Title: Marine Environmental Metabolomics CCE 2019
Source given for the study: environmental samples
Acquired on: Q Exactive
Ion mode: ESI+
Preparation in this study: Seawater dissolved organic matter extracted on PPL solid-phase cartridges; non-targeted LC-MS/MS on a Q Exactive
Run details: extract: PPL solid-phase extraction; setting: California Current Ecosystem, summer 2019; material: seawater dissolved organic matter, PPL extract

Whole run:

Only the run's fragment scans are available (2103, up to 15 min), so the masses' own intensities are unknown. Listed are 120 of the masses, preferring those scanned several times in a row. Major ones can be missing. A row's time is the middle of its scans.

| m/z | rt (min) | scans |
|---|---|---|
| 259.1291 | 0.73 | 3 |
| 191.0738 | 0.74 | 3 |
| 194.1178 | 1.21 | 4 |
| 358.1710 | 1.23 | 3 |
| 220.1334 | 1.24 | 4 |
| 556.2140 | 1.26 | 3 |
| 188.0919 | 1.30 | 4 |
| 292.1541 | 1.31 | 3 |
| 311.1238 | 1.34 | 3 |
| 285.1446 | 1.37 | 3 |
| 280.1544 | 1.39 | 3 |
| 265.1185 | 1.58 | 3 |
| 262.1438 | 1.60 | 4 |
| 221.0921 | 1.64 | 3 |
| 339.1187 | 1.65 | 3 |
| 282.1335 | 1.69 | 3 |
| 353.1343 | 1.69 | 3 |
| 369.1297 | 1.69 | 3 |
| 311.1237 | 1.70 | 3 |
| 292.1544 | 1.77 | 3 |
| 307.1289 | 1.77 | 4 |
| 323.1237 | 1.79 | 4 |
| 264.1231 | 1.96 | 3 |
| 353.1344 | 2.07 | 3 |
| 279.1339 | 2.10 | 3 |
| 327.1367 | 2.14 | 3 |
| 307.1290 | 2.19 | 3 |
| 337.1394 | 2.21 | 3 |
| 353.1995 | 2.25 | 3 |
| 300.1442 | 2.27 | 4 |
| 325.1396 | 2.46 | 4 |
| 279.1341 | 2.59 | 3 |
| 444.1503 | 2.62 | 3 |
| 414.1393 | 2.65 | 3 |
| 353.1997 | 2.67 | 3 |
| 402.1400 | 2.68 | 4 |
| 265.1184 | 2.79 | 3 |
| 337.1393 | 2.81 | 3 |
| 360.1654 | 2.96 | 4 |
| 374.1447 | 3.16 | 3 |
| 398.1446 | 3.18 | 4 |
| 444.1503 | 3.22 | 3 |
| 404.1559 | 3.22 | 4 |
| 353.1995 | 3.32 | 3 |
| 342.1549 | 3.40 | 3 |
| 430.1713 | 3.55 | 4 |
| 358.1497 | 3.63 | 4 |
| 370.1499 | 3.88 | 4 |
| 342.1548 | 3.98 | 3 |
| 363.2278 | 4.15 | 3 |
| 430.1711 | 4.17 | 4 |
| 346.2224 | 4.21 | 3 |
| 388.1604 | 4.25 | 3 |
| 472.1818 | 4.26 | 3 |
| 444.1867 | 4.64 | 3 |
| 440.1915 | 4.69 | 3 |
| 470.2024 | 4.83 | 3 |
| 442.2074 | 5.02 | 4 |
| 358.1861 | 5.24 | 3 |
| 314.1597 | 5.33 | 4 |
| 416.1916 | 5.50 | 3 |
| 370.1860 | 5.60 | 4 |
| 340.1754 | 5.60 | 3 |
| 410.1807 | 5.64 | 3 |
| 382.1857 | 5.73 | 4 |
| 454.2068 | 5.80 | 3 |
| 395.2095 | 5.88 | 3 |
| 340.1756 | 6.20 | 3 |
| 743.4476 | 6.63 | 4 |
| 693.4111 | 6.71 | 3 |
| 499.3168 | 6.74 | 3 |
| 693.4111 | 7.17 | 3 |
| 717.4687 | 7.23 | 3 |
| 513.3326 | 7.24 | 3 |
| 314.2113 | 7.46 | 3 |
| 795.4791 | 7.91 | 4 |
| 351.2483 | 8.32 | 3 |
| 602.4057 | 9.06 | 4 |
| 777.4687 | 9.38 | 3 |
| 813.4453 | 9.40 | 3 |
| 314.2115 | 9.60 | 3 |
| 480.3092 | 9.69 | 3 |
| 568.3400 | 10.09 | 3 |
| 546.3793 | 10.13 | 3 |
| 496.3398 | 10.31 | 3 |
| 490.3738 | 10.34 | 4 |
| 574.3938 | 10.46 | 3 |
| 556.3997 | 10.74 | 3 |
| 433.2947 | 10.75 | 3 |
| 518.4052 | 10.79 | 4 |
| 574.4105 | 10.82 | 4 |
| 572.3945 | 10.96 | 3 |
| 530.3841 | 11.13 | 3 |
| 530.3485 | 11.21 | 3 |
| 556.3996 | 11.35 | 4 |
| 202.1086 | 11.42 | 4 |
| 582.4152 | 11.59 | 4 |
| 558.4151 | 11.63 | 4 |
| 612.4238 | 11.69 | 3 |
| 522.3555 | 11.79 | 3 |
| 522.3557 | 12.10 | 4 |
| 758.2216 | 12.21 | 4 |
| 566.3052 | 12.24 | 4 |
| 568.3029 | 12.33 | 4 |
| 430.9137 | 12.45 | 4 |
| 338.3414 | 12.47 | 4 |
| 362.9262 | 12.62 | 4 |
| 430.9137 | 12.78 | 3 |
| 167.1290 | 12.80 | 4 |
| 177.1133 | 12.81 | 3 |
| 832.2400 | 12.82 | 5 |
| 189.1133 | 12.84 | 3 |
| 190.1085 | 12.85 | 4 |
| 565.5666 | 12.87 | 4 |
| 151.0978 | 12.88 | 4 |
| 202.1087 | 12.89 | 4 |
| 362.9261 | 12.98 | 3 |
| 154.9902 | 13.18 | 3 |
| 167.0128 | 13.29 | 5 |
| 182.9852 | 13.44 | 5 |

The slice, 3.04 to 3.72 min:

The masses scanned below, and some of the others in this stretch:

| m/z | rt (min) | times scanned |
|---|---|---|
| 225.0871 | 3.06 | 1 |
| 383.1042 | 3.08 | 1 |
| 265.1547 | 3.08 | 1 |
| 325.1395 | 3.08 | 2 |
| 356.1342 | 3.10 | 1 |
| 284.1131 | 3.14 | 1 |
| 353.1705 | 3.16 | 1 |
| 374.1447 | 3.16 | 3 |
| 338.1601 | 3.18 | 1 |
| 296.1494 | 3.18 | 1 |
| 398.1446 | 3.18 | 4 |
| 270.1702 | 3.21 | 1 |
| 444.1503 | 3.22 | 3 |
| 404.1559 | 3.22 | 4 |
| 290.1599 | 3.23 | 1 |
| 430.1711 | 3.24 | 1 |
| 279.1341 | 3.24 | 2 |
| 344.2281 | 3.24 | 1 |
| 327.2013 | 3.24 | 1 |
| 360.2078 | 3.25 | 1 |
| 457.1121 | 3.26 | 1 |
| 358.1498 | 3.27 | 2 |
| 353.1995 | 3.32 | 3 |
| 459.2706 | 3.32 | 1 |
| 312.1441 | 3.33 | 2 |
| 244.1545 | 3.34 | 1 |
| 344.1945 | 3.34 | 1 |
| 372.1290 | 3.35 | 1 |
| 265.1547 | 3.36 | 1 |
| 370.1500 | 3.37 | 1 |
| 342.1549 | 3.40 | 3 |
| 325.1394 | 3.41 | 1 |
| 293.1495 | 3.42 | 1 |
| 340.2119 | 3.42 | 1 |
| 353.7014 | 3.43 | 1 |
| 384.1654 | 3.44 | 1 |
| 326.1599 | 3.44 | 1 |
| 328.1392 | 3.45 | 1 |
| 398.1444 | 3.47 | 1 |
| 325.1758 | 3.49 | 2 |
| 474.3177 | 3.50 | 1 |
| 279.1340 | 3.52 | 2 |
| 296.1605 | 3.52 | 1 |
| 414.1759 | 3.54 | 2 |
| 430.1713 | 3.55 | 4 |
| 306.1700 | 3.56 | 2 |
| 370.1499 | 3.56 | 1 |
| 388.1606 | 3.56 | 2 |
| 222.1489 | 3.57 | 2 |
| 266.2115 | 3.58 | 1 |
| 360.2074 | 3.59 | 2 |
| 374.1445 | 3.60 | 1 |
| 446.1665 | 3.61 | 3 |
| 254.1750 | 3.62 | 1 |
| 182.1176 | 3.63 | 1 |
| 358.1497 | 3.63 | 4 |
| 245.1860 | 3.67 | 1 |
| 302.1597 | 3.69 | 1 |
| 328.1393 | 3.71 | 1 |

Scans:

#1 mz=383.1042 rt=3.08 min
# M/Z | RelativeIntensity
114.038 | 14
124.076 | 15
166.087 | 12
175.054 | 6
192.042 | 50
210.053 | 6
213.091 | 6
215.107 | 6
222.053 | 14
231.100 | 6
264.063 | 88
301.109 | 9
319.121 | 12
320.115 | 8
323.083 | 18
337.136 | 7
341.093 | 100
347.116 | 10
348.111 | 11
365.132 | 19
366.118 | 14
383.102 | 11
Candidate ion formulas, none certain: C18H18F3N2O2S+, score 0.18. Neutral losses: C2H4O2 to 323.083. Fragments with one fitting formula: 124.076 C7H10NO+.

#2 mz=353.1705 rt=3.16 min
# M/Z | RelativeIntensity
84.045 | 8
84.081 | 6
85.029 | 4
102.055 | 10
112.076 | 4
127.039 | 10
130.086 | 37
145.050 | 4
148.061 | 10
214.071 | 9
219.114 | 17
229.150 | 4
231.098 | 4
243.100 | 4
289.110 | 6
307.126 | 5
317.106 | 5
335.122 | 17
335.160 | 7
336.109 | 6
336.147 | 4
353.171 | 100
Fragments with one fitting formula: 130.086 C6H12NO2+, 127.039 C6H7O3+, 112.076 C6H10NO+, 102.055 C4H8NO2+, 85.029 C4H5O2+, 84.081 C5H10N+, 84.045 C4H6NO+.

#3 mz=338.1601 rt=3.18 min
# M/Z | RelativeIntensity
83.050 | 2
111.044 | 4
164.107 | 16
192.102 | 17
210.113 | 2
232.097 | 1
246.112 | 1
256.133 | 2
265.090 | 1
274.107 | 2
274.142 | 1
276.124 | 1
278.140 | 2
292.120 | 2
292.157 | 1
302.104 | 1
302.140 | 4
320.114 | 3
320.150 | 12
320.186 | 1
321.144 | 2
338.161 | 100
Tentative composition C17H24NO6+. (p = 0.68).
Peak assignments: m/z 83.050 C5H7O+; m/z 111.044 C6H7O2+; m/z 164.107 C10H14NO+ (loss of C7H10O5); m/z 192.102 C11H14NO2+ (loss of C6H10O4); m/z 210.113 C11H16NO3+ (loss of C6H8O3); m/z 232.097 C13H14NO3+ (loss of C4H10O3); m/z 256.133 C16H18NO2+; m/z 276.124 C15H18NO4+ (loss of C2H6O2); m/z 278.140 C15H20NO4+ (loss of C2H4O2); m/z 292.120 C15H18NO5+ (loss of C2H6O); m/z 302.140 C17H20NO4+ (loss of 2 H2O); m/z 320.150 C17H22NO5+ (loss of H2O); m/z 338.161 C17H24NO6+ precursor

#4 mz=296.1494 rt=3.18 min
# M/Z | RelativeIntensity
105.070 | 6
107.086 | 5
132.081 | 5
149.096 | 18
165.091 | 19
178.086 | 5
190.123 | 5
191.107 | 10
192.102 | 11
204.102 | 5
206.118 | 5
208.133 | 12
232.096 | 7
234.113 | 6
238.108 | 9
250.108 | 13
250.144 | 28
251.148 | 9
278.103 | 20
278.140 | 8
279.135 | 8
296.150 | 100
Likely formula C15H21NO5 ([M+H]+, ion C15H22NO5+). (p = 0.88).
Peak assignments: m/z 105.070 C8H9+ (loss of C7H13NO5); m/z 107.086 C8H11+ (loss of C7H11NO5); m/z 132.081 C9H10N+ (loss of C6H12O5); m/z 149.096 C10H13O+ (loss of C5H9NO4); m/z 165.091 C10H13O2+ (loss of C5H9NO3); m/z 190.123 C12H16NO+ (loss of C3H6O4); m/z 191.107 C12H15O2+ (loss of C3H7NO3); m/z 192.102 C11H14NO2+ (loss of C4H8O3); m/z 206.118 C12H16NO2+ (loss of C3H6O3); m/z 208.133 C12H18NO2+ (loss of C3H4O3); m/z 234.113 C13H16NO3+ (loss of C2H6O2); m/z 238.108 C12H16NO4+ (loss of C3H6O); m/z 250.108 C13H16NO4+ (loss of C2H6O); m/z 250.144 C14H20NO3+ (loss of CH2O2); m/z 278.140 C15H20NO4+ (loss of H2O); m/z 296.150 C15H22NO5+ precursor

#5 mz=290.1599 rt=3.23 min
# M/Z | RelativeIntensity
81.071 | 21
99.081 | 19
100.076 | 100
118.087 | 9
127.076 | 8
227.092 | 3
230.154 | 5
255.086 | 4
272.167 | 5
Likely formula C13H23NO6 ([M+H]+, ion C13H24NO6+). (p = 0.75). Class: Carboxylic acids and derivatives.
Peak assignments: m/z 81.071 C6H9+; m/z 99.081 C6H11O+ (loss of C7H13NO5); m/z 100.076 C5H10NO+ (loss of C8H14O5); m/z 118.087 C5H12NO2+ (loss of C8H12O4); m/z 127.076 C7H11O2+ (loss of C6H13NO4)

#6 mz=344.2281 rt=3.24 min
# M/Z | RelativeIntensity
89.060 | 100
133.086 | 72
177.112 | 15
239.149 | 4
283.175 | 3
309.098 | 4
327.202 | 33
C14H30O8, seen as [M+NH4]+; assigned to heptaethylene glycol, OCCOCCOCCOCCOCCOCCOCCO. (p = 0.95). Class: Organooxygen compounds.
Peak assignments: m/z 89.060 C4H9O2+ (piece *CCOCCO); m/z 177.112 C8H17O4+ (piece *CCOCCOCCOCCO); m/z 327.202 C14H31O8+ (loss of NH3)
Chance of each structure for C14H30O8 [M+NH4]+: heptaethylene glycol, OCCOCCOCCOCCOCCOCCOCCO (0.95); something else (0.05)

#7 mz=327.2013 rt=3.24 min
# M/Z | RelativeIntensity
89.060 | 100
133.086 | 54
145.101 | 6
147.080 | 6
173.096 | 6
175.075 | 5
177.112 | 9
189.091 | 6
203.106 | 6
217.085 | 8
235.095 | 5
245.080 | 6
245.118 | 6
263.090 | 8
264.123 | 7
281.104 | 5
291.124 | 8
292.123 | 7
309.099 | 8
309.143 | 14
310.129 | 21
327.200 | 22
Appears at about the same time as scan 6, and the two masses fit one molecule, C14H30O8, as [M+NH4]+ there and [M+H]+ here. [M+H]+ of C14H30O8; a weak lead is heptaethylene glycol, OCCOCCOCCOCCOCCOCCOCCO or something close to it. (p = 0.69).
Peak assignments: m/z 89.060 C4H9O2+; m/z 147.080 C10H11O+; m/z 173.096 C12H13O+; m/z 175.075 C11H11O2+; m/z 177.112 C8H17O4+ (loss of C6H14O4); m/z 327.200 C14H31O8+ precursor
Chance of each structure for C14H30O8 [M+H]+: heptaethylene glycol, OCCOCCOCCOCCOCCOCCOCCO (0.14); something else (0.86)

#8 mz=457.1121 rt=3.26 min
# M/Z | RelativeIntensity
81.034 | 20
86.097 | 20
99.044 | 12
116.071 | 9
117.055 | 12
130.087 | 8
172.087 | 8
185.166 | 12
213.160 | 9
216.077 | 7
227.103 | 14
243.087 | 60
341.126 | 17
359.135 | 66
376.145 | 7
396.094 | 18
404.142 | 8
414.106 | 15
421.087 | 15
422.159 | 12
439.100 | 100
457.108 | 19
Likely flavin mononucleotide, Cc1cc2nc3c(O)nc(=O)nc-3n(CC(O)C(O)C(O)COP(=O)(O)O)c2cc1C (C17H21N4O9P, [M+H]+). (p = 0.84). Class: Pteridines and derivatives.
Peak assignments: m/z 81.034 C5H5O+; m/z 86.097 C5H12N+; m/z 99.044 C5H7O2+; m/z 116.071 C5H10NO2+; m/z 117.055 C5H9O3+; m/z 130.087 C6H12NO2+; m/z 172.087 C10H10N3+; m/z 216.077 C11H10N3O2+; m/z 227.103 C10H15N2O4+; m/z 243.087 C11H15O6+; m/z 341.126 C15H22N2O5P+ (loss of C2N2O4); m/z 359.135 C17H19N4O5+ (piece *CC(O)C(O)C(O)Cn1c2nc(=O)nc(O)c-2nc2cc(C)c(C)cc21)
Chance of each structure for C17H21N4O9P [M+H]+: flavin mononucleotide, Cc1cc2nc3c(O)nc(=O)nc-3n(CC(O)C(O)C(O)COP(=O)(O)O)c2cc1C (0.84); Cc1cc2nc3c(=O)[nH]c(=O)nc-3n(CC(O)C(OP(=O)(O)O)C(O)CO)c2cc1C (0.03); something else (0.13)

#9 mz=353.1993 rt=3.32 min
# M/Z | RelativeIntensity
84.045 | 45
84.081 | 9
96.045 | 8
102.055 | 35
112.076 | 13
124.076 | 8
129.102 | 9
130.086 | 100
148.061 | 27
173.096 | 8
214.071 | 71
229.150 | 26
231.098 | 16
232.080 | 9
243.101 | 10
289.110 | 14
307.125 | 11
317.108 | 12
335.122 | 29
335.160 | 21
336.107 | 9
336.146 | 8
Fragments with one fitting formula: 130.086 C6H12NO2+, 129.102 C6H13N2O+, 124.076 C7H10NO+, 112.076 C6H10NO+, 102.055 C4H8NO2+, 96.045 C5H6NO+, 84.081 C5H10N+, 84.045 C4H6NO+.

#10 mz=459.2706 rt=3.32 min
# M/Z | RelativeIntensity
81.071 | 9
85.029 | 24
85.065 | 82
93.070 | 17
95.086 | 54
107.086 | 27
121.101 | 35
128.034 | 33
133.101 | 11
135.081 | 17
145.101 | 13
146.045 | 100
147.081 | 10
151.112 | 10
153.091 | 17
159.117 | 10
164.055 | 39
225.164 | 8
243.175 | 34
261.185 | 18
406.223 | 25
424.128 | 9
Fragments with one fitting formula: 151.112 C10H15O+, 135.081 C9H11O+, 128.034 C5H6NO3+, 121.101 C9H13+, 107.086 C8H11+, 95.086 C7H11+, 93.070 C7H9+, 85.065 C5H9O+, 85.029 C4H5O2+, 81.071 C6H9+.

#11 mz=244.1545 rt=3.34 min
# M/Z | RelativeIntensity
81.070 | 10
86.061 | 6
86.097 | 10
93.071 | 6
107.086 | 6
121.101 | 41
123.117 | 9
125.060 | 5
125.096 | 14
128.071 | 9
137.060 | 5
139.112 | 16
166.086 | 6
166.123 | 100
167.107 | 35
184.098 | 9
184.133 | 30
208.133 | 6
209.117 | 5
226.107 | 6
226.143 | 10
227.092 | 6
The ion is C12H22NO4+. (p = 1.00).
Peak assignments: m/z 81.070 C6H9+ (loss of C6H13NO4); m/z 86.061 C4H8NO+ (loss of C8H14O3); m/z 86.097 C5H12N+ (loss of C7H10O4); m/z 93.071 C7H9+ (loss of C5H13NO4); m/z 107.086 C8H11+ (loss of C4H11NO4); m/z 121.101 C9H13+ (loss of C3H9NO4); m/z 123.117 C9H15+ (loss of C3H7NO4); m/z 125.060 C7H9O2+ (loss of C5H13NO2); m/z 125.096 C8H13O+ (loss of C4H9NO3); m/z 128.071 C6H10NO2+ (loss of C6H12O2); m/z 139.112 C9H15O+ (loss of C3H7NO3); m/z 166.086 C9H12NO2+; m/z 166.123 C10H16NO+ (loss of C2H6O3); m/z 167.107 C10H15O2+ (loss of C2H7NO2); m/z 184.098 C9H14NO3+ (loss of C3H8O); m/z 184.133 C10H18NO2+ (loss of C2H4O2)

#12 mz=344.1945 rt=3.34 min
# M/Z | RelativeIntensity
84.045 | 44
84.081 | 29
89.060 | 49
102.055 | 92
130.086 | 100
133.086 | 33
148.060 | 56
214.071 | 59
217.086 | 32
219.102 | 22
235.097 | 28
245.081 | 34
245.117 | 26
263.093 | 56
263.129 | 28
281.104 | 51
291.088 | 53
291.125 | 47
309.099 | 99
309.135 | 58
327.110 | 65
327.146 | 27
Fragments with one fitting formula: 130.086 C6H12NO2+, 102.055 C4H8NO2+, 89.060 C4H9O2+, 84.081 C5H10N+, 84.045 C4H6NO+.

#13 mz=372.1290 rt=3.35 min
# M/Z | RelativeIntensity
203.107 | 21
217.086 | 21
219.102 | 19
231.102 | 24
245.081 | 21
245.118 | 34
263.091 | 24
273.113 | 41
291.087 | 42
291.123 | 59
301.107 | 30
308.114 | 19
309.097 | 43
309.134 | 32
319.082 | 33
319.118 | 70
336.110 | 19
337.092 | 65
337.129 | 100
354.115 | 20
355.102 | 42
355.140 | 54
The ion is C16H22NO9+. (p = 1.00).
Peak assignments: m/z 203.107 C13H15O2+ (loss of C3H7NO7); m/z 217.086 C13H13O3+ (loss of C3H9NO6); m/z 219.102 C13H15O3+ (loss of C3H7NO6); m/z 231.102 C14H15O3+ (loss of C2H7NO6); m/z 245.081 C14H13O4+; m/z 245.118 C15H17O3+ (loss of CH5NO6); m/z 291.087 C15H15O6+; m/z 308.114 C15H18NO6+ (loss of CH2O2 + H2O); m/z 309.097 C15H17O7+ (loss of CH5NO2); m/z 319.082 C16H15O7+ (loss of 2 H2O + NH3); m/z 336.110 C16H18NO7+ (loss of 2 H2O); m/z 337.092 C16H17O8+ (loss of H2O + NH3)

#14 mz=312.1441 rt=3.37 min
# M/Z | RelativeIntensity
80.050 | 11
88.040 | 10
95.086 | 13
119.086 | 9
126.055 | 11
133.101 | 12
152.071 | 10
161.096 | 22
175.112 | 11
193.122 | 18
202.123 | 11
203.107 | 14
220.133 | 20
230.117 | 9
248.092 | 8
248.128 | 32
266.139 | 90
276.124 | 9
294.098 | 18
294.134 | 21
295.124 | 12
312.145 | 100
Likely formula C15H21NO6 ([M+H]+, ion C15H22NO6+). (p = 1.00).
Peak assignments: m/z 80.050 C5H6N+; m/z 88.040 C3H6NO2+; m/z 95.086 C7H11+; m/z 119.086 C9H11+ (loss of C6H11NO6); m/z 126.055 C6H8NO2+ (loss of C9H14O4); m/z 152.071 C8H10NO2+ (loss of C7H12O4); m/z 161.096 C11H13O+ (loss of C4H9NO5); m/z 175.112 C12H15O+ (loss of C3H7NO5); m/z 193.122 C12H17O2+ (loss of C3H5NO4); m/z 202.123 C13H16NO+ (loss of C2H6O5); m/z 203.107 C13H15O2+ (loss of C2H7NO4); m/z 220.133 C13H18NO2+ (loss of C2H4O4); m/z 248.092 C13H14NO4+; m/z 248.128 C14H18NO3+ (loss of CH2O2 + H2O); m/z 276.124 C15H18NO4+ (loss of 2 H2O); m/z 294.134 C15H20NO5+ (loss of H2O); m/z 312.145 C15H22NO6+ precursor
Chance of each structure for C15H21NO6 [M+H]+: Domoic acid, CC(=CC=CC(C)C(=O)O)C1CNC(C(=O)O)C1CC(=O)O (0.11); something else (0.89)

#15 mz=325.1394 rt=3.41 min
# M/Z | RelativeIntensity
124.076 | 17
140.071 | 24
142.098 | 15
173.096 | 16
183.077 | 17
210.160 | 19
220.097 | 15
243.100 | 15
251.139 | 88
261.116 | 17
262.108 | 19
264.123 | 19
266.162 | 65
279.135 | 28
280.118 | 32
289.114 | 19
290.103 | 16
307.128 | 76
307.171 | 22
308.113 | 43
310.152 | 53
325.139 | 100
Tentative composition C15H21N2O6+. (p = 0.84).
Peak assignments: m/z 124.076 C7H10NO+; m/z 140.071 C7H10NO2+ (loss of C8H11NO4); m/z 173.096 C12H13O+ (loss of C3H8N2O5); m/z 183.077 C8H11N2O3+ (loss of C7H10O3); m/z 220.097 C12H14NO3+ (loss of C3H7NO3); m/z 251.139 C13H19N2O3+ (loss of C2H2O3); m/z 262.108 C14H16NO4+ (loss of CH5NO2); m/z 264.123 C14H18NO4+ (loss of CH3NO2); m/z 279.135 C14H19N2O4+ (loss of CH2O2); m/z 290.103 C15H16NO5+ (loss of H2O + NH3); m/z 308.113 C15H18NO6+ (loss of NH3); m/z 325.139 C15H21N2O6+ precursor

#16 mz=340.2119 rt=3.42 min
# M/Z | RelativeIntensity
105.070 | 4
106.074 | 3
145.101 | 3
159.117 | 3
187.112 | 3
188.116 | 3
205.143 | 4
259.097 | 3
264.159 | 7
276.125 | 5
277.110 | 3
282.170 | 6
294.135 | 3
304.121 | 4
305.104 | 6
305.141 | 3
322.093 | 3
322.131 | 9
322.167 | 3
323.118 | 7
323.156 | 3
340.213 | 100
Fragments with one fitting formula: 159.117 C12H15+, 105.070 C8H9+.

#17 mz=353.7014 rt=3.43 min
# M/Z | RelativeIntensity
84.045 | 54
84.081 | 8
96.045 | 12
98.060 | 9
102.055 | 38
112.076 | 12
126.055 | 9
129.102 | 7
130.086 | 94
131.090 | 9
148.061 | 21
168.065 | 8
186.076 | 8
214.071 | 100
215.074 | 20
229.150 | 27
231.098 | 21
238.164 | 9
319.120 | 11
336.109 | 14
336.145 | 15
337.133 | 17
Fragments with one fitting formula: 130.086 C6H12NO2+, 129.102 C6H13N2O+, 126.055 C6H8NO2+, 112.076 C6H10NO+, 102.055 C4H8NO2+, 98.060 C5H8NO+, 96.045 C5H6NO+, 84.081 C5H10N+, 84.045 C4H6NO+.

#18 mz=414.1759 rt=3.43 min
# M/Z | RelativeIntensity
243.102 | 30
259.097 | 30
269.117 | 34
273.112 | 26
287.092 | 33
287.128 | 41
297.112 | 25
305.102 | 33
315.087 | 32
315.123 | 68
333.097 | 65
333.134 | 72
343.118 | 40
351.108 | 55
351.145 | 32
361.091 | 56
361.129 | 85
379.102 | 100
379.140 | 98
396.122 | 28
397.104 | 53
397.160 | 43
Likely formula C19H24O9 ([M+NH4]+, ion C19H28NO9+). (p = 0.97).
Peak assignments: m/z 269.117 C17H17O3+; m/z 273.112 C16H17O4+; m/z 287.092 C16H15O5+; m/z 287.128 C17H19O4+; m/z 297.112 C18H17O4+; m/z 305.102 C16H17O6+; m/z 315.087 C17H15O6+; m/z 315.123 C18H19O5+; m/z 333.134 C18H21O6+; m/z 343.118 C19H19O6+; m/z 351.108 C17H19O8+; m/z 351.145 C18H23O7+ (loss of CH5NO2); m/z 361.129 C19H21O7+ (loss of 2 H2O + NH3); m/z 379.140 C19H23O8+ (loss of H2O + NH3)

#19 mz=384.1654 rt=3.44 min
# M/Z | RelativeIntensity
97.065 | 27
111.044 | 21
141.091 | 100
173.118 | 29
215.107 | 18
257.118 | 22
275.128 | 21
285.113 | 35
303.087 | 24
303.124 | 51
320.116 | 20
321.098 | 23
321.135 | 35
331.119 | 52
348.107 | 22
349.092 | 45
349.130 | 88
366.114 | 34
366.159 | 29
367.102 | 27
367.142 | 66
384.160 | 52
Neutral losses: H2O + NH3 to 349.130. Fragments with one fitting formula: 173.118 C9H17O3+, 141.091 C8H13O2+, 111.044 C6H7O2+, 97.065 C6H9O+.

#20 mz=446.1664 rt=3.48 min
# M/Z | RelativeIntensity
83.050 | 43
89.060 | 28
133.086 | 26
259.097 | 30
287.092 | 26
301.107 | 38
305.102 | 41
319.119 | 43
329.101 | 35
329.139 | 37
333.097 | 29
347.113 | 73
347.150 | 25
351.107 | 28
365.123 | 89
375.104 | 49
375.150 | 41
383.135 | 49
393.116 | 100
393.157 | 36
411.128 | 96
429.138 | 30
The ion is C19H28NO11+.

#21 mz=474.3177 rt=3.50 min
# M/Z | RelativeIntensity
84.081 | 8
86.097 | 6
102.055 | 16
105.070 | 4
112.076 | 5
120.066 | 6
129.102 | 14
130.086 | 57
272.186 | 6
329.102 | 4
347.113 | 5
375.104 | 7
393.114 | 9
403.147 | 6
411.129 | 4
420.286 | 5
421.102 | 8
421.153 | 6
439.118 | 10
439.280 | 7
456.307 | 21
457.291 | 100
Tentative composition C23H44N3O7+. (p = 0.72).
Peak assignments: m/z 84.081 C5H10N+; m/z 86.097 C5H12N+; m/z 102.055 C4H8NO2+; m/z 105.070 C8H9+; m/z 112.076 C6H10NO+; m/z 120.066 C4H10NO3+; m/z 129.102 C6H13N2O+; m/z 130.086 C6H12NO2+; m/z 272.186 C14H26NO4+; m/z 420.286 C23H38N3O4+ (loss of 3 H2O); m/z 456.307 C23H42N3O6+ (loss of H2O); m/z 457.291 C23H41N2O7+ (loss of NH3)

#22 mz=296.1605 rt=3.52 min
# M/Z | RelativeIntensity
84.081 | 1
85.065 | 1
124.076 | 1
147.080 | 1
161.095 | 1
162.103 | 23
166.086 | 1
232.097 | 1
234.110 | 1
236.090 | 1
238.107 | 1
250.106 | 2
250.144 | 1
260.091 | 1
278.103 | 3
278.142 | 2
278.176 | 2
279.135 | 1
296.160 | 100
Tentative composition C14H22N3O4+. This ion alone may not settle the call. (p = 0.75).
Peak assignments: m/z 85.065 C5H9O+; m/z 162.103 C9H12N3+ (loss of C5H10O4); m/z 232.097 C13H14NO3+; m/z 279.135 C14H19N2O4+ (loss of NH3); m/z 296.160 C14H22N3O4+ precursor

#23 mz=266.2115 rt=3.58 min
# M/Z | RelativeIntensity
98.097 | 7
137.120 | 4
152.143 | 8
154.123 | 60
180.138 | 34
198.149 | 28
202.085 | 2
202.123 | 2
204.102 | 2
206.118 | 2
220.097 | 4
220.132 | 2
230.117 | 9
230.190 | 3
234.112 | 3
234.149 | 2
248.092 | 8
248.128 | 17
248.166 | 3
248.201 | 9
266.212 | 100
The ion is C16H28NO2+. (p = 0.99).
Peak assignments: m/z 98.097 C6H12N+ (loss of C10H16O2); m/z 152.143 C10H18N+ (loss of C6H10O2); m/z 154.123 C9H16NO+ (loss of C7H12O); m/z 180.138 C11H18NO+ (loss of C5H10O); m/z 198.149 C11H20NO2+ (loss of C5H8); m/z 230.190 C16H24N+ (loss of 2 H2O); m/z 266.212 C16H28NO2+ precursor

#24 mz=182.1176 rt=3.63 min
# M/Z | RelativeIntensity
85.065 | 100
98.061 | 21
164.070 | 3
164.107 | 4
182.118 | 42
Likely formula C10H15NO2 ([M+H]+, ion C10H16NO2+). (p = 0.78).
Peak assignments: m/z 85.065 C5H9O+ (loss of C5H7NO); m/z 98.061 C5H8NO+ (loss of C5H8O); m/z 182.118 C10H16NO2+ precursor

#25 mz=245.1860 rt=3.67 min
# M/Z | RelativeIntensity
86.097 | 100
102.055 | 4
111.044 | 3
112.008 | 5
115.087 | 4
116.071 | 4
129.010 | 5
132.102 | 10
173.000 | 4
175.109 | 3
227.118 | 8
Likely formula C12H24N2O3 ([M+H]+, ion C12H25N2O3+). (p = 0.96). Class: Carboxylic acids and derivatives.
Peak assignments: m/z 86.097 C5H12N+ (loss of C7H13NO3); m/z 102.055 C4H8NO2+ (loss of C8H17NO); m/z 132.102 C6H14NO2+ (loss of C6H11NO)

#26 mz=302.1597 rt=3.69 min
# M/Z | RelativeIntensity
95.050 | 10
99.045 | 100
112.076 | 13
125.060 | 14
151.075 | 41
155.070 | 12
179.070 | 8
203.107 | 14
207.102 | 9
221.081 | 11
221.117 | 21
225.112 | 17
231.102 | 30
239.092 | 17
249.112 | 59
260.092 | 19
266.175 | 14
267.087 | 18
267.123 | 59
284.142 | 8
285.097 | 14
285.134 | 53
Candidate ion formulas, none certain: C14H24NO6+, score 0.80. Under C14H24NO6+: fragment formulas: 285.134 C14H21O6+, 267.123 C14H19O5+, 249.112 C14H17O4+, 239.092 C12H15O5+, 231.102 C14H15O3+, 221.081 C12H13O4+, 207.102 C12H15O3+, 203.107 C13H15O2+, 155.070 C8H11O3+, 151.075 C9H11O2+, 125.060 C7H9O2+, 99.045 C5H7O2+, 95.050 C6H7O+. Neutral losses: NH3 to 285.134, H2O + NH3 to 267.123.

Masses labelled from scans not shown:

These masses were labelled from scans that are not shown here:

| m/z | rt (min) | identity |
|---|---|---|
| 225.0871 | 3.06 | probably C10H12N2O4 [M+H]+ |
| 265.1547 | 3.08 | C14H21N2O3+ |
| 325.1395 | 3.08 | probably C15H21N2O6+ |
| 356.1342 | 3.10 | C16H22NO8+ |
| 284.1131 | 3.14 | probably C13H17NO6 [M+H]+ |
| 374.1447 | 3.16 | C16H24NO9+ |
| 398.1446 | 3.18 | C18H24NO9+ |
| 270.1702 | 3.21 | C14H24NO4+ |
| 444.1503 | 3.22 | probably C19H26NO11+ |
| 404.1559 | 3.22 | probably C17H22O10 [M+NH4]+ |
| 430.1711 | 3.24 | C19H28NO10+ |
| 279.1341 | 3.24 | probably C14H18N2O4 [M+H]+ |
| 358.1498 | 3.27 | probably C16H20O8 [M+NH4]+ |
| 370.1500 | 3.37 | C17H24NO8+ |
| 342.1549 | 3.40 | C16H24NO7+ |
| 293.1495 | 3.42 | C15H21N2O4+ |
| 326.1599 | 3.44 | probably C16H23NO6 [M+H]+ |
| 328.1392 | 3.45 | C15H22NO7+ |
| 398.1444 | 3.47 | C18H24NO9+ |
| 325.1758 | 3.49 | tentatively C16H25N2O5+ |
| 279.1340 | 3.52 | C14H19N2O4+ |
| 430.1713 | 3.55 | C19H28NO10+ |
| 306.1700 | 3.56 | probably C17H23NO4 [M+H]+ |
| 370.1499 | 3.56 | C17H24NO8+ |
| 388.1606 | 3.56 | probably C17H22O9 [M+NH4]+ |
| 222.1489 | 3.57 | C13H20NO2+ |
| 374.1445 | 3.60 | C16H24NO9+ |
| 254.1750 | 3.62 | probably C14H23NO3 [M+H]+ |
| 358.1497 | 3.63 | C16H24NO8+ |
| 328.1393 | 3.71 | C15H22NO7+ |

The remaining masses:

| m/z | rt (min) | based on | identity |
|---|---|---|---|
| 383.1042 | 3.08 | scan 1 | no label |
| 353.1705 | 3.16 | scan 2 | no label |
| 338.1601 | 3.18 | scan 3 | tentatively C17H24NO6+ |
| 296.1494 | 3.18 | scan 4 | probably C15H21NO5 [M+H]+ |
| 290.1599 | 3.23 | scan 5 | probably C13H23NO6 [M+H]+ |
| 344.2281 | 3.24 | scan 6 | heptaethylene glycol, C14H30O8 [M+NH4]+, usually a lab contaminant |
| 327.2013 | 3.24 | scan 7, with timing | probably [M+H]+ of the molecule that gives 344.2281 (heptaethylene glycol), usually a lab contaminant |
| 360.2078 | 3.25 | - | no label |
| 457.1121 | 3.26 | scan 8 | likely flavin mononucleotide, C17H21N4O9P [M+H]+ |
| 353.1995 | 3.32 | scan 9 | no label |
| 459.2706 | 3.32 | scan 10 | no label |
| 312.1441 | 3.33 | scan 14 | probably C15H21NO6 [M+H]+ |
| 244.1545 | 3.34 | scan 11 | C12H22NO4+ |
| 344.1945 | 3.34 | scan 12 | no label |
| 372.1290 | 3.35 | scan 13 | C16H22NO9+ |
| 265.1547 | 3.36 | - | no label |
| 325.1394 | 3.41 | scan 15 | tentatively C15H21N2O6+ |
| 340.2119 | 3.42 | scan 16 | no label |
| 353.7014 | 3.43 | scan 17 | no label |
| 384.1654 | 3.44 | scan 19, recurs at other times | no label (perhaps background, or a peak's tail) |
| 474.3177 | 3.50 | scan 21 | tentatively C23H44N3O7+ |
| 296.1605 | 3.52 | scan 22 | tentatively C14H22N3O4+ |
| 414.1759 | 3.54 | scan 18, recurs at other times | probably C19H24O9 [M+NH4]+ (perhaps background, or a peak's tail) |
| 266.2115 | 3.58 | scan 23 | C16H28NO2+ |
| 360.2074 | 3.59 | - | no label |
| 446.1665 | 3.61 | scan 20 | probably C19H28NO11+ |
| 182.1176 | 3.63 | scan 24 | probably C10H15NO2 [M+H]+ |
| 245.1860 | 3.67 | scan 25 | probably C12H24N2O3 [M+H]+ |
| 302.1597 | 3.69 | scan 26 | no label |

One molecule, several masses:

- At 3.24 min, 2 masses probably come from one molecule, heptaethylene glycol (C14H30O8), usually a lab contaminant: 344.2281 [M+NH4]+ and 327.2013 [M+H]+.